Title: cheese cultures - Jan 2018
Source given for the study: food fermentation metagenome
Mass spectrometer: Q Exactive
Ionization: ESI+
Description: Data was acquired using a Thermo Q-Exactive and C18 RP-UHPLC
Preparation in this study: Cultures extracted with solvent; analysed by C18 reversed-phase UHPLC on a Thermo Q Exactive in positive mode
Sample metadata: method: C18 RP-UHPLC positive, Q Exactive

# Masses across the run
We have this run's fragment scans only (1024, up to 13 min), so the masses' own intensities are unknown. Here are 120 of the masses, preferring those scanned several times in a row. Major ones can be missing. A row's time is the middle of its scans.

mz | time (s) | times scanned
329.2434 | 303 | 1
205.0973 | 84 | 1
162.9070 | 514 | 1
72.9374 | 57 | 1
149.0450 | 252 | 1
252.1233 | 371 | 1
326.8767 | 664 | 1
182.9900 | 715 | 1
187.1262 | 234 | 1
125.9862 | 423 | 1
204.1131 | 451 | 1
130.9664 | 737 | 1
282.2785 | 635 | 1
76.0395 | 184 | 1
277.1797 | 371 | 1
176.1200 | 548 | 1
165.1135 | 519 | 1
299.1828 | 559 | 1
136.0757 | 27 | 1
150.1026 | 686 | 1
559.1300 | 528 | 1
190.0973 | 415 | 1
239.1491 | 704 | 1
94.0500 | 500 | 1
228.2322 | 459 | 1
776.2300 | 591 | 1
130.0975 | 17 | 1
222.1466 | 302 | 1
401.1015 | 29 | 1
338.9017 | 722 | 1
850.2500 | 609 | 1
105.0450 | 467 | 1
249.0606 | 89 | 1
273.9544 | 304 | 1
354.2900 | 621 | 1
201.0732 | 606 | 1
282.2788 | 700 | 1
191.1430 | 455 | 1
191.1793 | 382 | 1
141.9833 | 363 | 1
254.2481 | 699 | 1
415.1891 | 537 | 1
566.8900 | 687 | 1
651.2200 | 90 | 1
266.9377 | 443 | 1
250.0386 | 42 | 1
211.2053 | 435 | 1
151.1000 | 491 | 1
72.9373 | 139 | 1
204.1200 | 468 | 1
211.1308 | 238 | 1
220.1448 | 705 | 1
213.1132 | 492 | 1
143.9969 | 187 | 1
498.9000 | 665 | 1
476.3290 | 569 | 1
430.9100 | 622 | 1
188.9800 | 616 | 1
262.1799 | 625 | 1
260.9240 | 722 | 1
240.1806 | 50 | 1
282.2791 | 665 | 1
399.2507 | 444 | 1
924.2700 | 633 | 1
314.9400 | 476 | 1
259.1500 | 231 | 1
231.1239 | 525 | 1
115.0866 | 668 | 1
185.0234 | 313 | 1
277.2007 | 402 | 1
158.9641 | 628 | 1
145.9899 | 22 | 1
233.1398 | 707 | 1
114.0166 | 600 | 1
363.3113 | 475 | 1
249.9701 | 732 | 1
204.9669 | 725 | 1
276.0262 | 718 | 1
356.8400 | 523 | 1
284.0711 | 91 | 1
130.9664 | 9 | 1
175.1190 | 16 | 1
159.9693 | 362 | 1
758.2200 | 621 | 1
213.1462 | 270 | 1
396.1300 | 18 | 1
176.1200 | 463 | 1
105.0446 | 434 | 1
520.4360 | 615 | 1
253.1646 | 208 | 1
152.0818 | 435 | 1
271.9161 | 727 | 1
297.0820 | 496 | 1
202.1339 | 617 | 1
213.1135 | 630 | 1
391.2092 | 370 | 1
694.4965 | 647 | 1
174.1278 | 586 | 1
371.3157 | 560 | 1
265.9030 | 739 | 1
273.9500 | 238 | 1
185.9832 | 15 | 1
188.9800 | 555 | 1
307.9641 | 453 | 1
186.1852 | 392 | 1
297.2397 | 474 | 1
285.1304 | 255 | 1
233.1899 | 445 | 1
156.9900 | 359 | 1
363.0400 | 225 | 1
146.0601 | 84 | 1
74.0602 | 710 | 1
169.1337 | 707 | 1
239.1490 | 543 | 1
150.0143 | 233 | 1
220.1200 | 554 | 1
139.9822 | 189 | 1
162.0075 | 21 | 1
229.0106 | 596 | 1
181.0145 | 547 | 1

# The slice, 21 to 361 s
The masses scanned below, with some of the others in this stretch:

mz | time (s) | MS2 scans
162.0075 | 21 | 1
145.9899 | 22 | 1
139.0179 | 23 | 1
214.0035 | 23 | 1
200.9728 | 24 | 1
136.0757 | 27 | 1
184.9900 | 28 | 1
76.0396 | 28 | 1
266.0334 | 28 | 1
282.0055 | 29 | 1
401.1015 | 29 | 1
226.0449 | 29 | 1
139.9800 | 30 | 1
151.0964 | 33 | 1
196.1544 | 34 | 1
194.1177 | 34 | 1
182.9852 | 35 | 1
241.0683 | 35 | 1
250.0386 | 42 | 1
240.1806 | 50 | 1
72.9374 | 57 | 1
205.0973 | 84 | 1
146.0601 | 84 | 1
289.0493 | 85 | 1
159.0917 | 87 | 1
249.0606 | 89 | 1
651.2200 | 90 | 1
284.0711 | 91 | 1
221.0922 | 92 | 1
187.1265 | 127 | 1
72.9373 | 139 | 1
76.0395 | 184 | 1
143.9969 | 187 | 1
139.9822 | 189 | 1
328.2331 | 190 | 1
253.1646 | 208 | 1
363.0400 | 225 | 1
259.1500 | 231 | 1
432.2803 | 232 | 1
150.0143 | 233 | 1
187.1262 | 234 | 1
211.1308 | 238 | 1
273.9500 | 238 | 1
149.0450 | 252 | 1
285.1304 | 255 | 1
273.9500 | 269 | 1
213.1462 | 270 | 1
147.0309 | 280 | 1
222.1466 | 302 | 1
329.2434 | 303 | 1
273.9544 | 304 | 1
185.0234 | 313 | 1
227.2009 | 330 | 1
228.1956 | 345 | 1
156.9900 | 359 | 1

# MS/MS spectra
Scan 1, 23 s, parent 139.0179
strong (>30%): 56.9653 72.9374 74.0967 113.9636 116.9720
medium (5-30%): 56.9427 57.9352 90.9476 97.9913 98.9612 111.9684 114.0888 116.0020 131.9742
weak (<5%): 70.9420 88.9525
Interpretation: Likely inorganic or metal-containing ion. A better scan would help confirm this.

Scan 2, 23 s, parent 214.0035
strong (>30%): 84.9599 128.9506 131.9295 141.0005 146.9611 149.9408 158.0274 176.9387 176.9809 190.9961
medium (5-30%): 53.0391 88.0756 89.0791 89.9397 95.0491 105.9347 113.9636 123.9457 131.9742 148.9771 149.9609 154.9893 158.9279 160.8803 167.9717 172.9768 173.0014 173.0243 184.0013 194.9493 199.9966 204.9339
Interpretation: Likely inorganic or metal-containing ion.

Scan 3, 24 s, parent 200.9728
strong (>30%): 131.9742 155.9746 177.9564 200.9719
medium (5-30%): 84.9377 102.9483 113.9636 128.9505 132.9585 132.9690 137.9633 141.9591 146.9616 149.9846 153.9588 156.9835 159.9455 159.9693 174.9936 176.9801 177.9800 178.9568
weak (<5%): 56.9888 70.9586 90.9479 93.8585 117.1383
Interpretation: Likely inorganic or metal-containing ion.

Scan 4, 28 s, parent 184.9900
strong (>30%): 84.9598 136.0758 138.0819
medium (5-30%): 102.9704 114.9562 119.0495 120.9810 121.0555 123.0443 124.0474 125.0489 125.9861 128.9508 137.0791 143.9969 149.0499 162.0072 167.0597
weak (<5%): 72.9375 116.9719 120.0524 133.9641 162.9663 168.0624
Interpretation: Likely inorganic or metal-containing ion. A better scan would help confirm this.

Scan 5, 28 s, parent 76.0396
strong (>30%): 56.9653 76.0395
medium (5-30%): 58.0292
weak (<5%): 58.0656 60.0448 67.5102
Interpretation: The ion is C2H6NO2+.

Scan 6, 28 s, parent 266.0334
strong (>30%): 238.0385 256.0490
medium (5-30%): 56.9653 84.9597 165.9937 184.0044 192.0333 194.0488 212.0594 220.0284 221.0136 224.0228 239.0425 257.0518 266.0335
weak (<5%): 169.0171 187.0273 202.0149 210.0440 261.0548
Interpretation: Likely calcium adduct ion: CaC10H12NO5+.

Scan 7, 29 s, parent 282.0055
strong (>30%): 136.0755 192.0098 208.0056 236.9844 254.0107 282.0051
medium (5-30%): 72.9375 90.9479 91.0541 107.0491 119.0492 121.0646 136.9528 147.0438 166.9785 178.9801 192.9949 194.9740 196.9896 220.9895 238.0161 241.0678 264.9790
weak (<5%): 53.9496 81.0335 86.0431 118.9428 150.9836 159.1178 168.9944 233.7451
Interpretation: Likely iron adduct ion: FeC10H12NO5+.

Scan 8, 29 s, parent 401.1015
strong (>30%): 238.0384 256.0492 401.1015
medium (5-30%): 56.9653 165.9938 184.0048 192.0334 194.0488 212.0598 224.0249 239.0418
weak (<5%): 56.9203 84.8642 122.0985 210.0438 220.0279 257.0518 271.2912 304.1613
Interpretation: Likely iron adduct ion: FeC18H23N3O4+. A better scan would help confirm this.

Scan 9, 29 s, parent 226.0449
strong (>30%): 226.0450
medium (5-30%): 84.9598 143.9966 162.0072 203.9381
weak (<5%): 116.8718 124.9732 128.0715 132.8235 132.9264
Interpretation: Likely inorganic or metal-containing ion.

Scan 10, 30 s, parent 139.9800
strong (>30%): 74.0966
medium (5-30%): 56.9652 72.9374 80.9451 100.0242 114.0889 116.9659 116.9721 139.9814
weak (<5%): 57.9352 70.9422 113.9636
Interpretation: Likely inorganic or metal-containing ion.

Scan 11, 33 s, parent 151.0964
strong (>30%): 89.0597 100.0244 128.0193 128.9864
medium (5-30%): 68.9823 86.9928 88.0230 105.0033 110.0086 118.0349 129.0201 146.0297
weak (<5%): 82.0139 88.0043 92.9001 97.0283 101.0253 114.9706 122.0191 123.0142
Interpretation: Likely Triethylene glycol, OCCOCCOCCO (C6H14O4, [M+H]+). Some main peaks are unassigned, so the spectrum may be mixed.

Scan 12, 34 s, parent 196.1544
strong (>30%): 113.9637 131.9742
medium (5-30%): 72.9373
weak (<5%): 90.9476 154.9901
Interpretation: Likely inorganic or metal-containing ion.

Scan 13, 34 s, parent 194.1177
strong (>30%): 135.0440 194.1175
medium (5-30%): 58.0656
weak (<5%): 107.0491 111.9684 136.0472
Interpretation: Likely formula C11H16NO2 ([M]+, ion C11H16NO2+).
Peak assignments:
  194.1175 = precursor
  135.0440 = C8H7O2+ (loss of C3H9N)
  107.0491 = C7H7O+ (loss of C4H9NO)
  58.0656 = C3H8N+ (loss of C8H8O2)
Candidates for C11H16NO2 [M]+, with the chance of each:
  (4-carboxyphenyl)methyl-trimethylazanium, C[N+](C)(C)Cc1ccc(C(=O)O)cc1: 0.57
  (3-carboxyphenyl)methyl-trimethylazanium, C[N+](C)(C)Cc1cccc(C(=O)O)c1: 0.06
  not listed: 0.37

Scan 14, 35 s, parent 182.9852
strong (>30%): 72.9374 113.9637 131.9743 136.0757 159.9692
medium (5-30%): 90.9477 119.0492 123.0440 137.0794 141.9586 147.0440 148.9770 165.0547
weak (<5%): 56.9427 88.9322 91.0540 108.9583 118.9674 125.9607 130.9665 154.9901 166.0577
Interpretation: Likely iron adduct ion: FeC5H7N2O2+.

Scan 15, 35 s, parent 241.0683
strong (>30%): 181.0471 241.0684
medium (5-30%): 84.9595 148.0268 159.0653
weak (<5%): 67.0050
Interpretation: [M+Na]+ of C9H14O6; probably triacetin, CC(=O)OCC(COC(C)=O)OC(C)=O or a near isomer.
Peak assignments:
  241.0684 = precursor
  181.0471 = C7H10NaO4+ (loss of C2H4O2)
  159.0653 = C7H11O4+ (loss of C2H3NaO2)
Candidates for C9H14O6 [M+Na]+, with the chance of each:
  triacetin, CC(=O)OCC(COC(C)=O)OC(C)=O: 0.48
  dimethyl 3-acetyloxypentanedioate, COC(=O)CC(CC(=O)OC)OC(C)=O: 0.05
  not listed: 0.47

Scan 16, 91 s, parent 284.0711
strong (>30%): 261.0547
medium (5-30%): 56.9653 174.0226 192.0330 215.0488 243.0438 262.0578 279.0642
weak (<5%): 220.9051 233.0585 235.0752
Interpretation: Likely metal adduct ion.

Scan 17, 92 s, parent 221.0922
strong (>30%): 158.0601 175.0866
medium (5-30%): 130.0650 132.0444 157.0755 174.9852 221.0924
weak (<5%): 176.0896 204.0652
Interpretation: [M+H]+ of C11H12N2O3; best candidate, uncertain: Oxindolylalanine, NC(CC1C(=O)Nc2ccccc21)C(=O)O. Class: Indoles and derivatives.
Peak assignments:
  221.0924 = precursor
  175.0866 = C10H11N2O+ (loss of CH2O2)
  158.0601 = C10H8NO+ (loss of CH5NO2)
  157.0755 = C10H9N2+ (loss of CH2O2 + H2O)
  132.0444 = C8H6NO+ (loss of C3H7NO2)
  130.0650 = C9H8N+ (loss of C2H5NO3)
Candidates for C11H12N2O3 [M+H]+, with the chance of each:
  Oxindolylalanine, NC(CC1C(=O)Nc2ccccc21)C(=O)O: 0.64
  O=C(O)C1CC2c3ccccc3NOC2N1: 0.04
  2-(3-amino-2-oxo-3,4-dihydro-1H-quinolin-4-yl)acetic acid, NC1C(=O)Nc2ccccc2C1CC(=O)O: 0.04
  O=C(O)C1CC2(O)c3ccccc3NC2N1: 0.03
  not listed: 0.25

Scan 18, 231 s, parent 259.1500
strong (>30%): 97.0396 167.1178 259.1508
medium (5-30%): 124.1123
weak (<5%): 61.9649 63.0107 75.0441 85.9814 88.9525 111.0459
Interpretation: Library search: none. No confident formula.

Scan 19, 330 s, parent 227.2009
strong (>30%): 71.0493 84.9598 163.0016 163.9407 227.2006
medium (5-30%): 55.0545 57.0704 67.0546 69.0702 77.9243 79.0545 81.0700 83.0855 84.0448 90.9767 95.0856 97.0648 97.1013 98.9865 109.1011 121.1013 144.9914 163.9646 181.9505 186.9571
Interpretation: Best ion formula, uncertain: C14H27O2+.
Peak assignments:
  227.2006 = precursor
  121.1013 = C9H13+
  109.1011 = C8H13+ (loss of C6H14O2)
  97.1013 = C7H13+ (loss of C7H14O2)
  97.0648 = C6H9O+ (loss of C8H18O)
  95.0856 = C7H11+ (loss of C7H16O2)
  83.0855 = C6H11+ (loss of C8H16O2)
  81.0700 = C6H9+ (loss of C8H18O2)
  79.0545 = C6H7+
  71.0493 = C4H7O+ (loss of C10H20O)
  69.0702 = C5H9+ (loss of C9H18O2)
  67.0546 = C5H7+ (loss of C9H20O2)
  57.0704 = C4H9+ (loss of C10H18O2)
  55.0545 = C4H7+ (loss of C10H20O2)

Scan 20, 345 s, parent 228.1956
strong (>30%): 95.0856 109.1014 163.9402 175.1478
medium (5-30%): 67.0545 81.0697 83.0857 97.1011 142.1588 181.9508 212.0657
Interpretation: Likely formula C13H25NO2 ([M+H]+, ion C13H26NO2+).
Peak assignments:
  175.1478 = C13H19+ (loss of 2 H2O + NH3)
  142.1588 = C9H20N+ (loss of C4H6O2)
  109.1014 = C8H13+ (loss of C5H13NO2)
  97.1011 = C7H13+ (loss of C6H13NO2)
  95.0856 = C7H11+ (loss of C6H15NO2)
  83.0857 = C6H11+ (loss of C7H15NO2)
  81.0697 = C6H9+ (loss of C7H17NO2)
  67.0545 = C5H7+ (loss of C8H19NO2)

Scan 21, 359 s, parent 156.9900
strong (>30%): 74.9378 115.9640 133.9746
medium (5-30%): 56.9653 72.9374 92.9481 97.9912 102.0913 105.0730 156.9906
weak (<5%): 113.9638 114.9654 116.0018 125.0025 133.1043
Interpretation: Likely inorganic or metal-containing ion.

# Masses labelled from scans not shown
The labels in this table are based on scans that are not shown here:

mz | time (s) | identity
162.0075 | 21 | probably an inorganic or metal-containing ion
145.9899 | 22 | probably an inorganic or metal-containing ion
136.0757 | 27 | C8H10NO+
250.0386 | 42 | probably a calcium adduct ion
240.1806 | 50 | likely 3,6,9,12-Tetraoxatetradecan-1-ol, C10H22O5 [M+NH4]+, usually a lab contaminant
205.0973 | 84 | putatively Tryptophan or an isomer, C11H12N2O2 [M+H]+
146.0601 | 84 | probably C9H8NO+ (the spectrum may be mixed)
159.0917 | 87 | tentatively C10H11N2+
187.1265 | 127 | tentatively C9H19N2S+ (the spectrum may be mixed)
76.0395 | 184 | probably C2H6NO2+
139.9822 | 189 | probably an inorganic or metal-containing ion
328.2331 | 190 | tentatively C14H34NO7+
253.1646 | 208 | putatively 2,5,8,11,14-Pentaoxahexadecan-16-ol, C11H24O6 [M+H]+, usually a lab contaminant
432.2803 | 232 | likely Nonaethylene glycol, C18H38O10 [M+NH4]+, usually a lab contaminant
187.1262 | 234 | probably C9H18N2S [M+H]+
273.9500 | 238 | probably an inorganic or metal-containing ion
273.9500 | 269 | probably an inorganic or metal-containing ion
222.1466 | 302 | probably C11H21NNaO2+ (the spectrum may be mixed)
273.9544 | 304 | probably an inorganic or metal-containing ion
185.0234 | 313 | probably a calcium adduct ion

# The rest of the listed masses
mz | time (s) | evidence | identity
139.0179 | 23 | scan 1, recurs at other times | probably an inorganic or metal-containing ion (perhaps background, or a peak's tail)
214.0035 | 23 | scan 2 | probably an inorganic or metal-containing ion
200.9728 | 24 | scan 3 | probably an inorganic or metal-containing ion
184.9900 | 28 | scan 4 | probably an inorganic or metal-containing ion
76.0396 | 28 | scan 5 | probably C2H6NO2+
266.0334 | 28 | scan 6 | probably a calcium adduct ion
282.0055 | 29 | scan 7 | probably an iron adduct ion
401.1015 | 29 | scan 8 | probably an iron adduct ion
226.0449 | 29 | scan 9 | probably an inorganic or metal-containing ion
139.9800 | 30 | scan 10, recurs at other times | probably an inorganic or metal-containing ion (perhaps background, or a peak's tail)
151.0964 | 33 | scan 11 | likely Triethylene glycol, C6H14O4 [M+H]+ (the spectrum may be mixed), usually a lab contaminant
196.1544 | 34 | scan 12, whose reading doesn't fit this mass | unlabelled
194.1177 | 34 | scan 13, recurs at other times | probably C11H16NO2 [M]+ (perhaps background, or a peak's tail)
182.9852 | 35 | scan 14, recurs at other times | probably an iron adduct ion (perhaps background, or a peak's tail)
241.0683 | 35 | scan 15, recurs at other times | likely triacetin or an isomer, C9H14O6 [M+Na]+ (perhaps background, or a peak's tail)
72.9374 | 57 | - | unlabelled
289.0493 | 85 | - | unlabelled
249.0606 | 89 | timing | probably [M+2Na-H]+ of the molecule that gives 205.0973 (putatively Tryptophan or an isomer)
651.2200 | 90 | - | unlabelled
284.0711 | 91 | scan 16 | probably a metal adduct ion
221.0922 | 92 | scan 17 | tentatively Oxindolylalanine, C11H12N2O3 [M+H]+
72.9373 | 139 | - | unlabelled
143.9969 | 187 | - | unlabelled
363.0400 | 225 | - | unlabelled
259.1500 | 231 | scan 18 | unlabelled
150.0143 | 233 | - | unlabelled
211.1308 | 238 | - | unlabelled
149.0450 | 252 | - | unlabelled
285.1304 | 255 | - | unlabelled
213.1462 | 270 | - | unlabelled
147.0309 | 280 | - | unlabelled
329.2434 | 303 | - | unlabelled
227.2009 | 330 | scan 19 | tentatively C14H27O2+
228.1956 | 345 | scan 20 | probably C13H25NO2 [M+H]+
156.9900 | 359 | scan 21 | probably an inorganic or metal-containing ion

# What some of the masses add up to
- At 84 s, 2 masses probably come from one molecule, putatively Tryptophan or an isomer (C11H12N2O2): 205.0973 [M+H]+ and 249.0606 [M+2Na-H]+.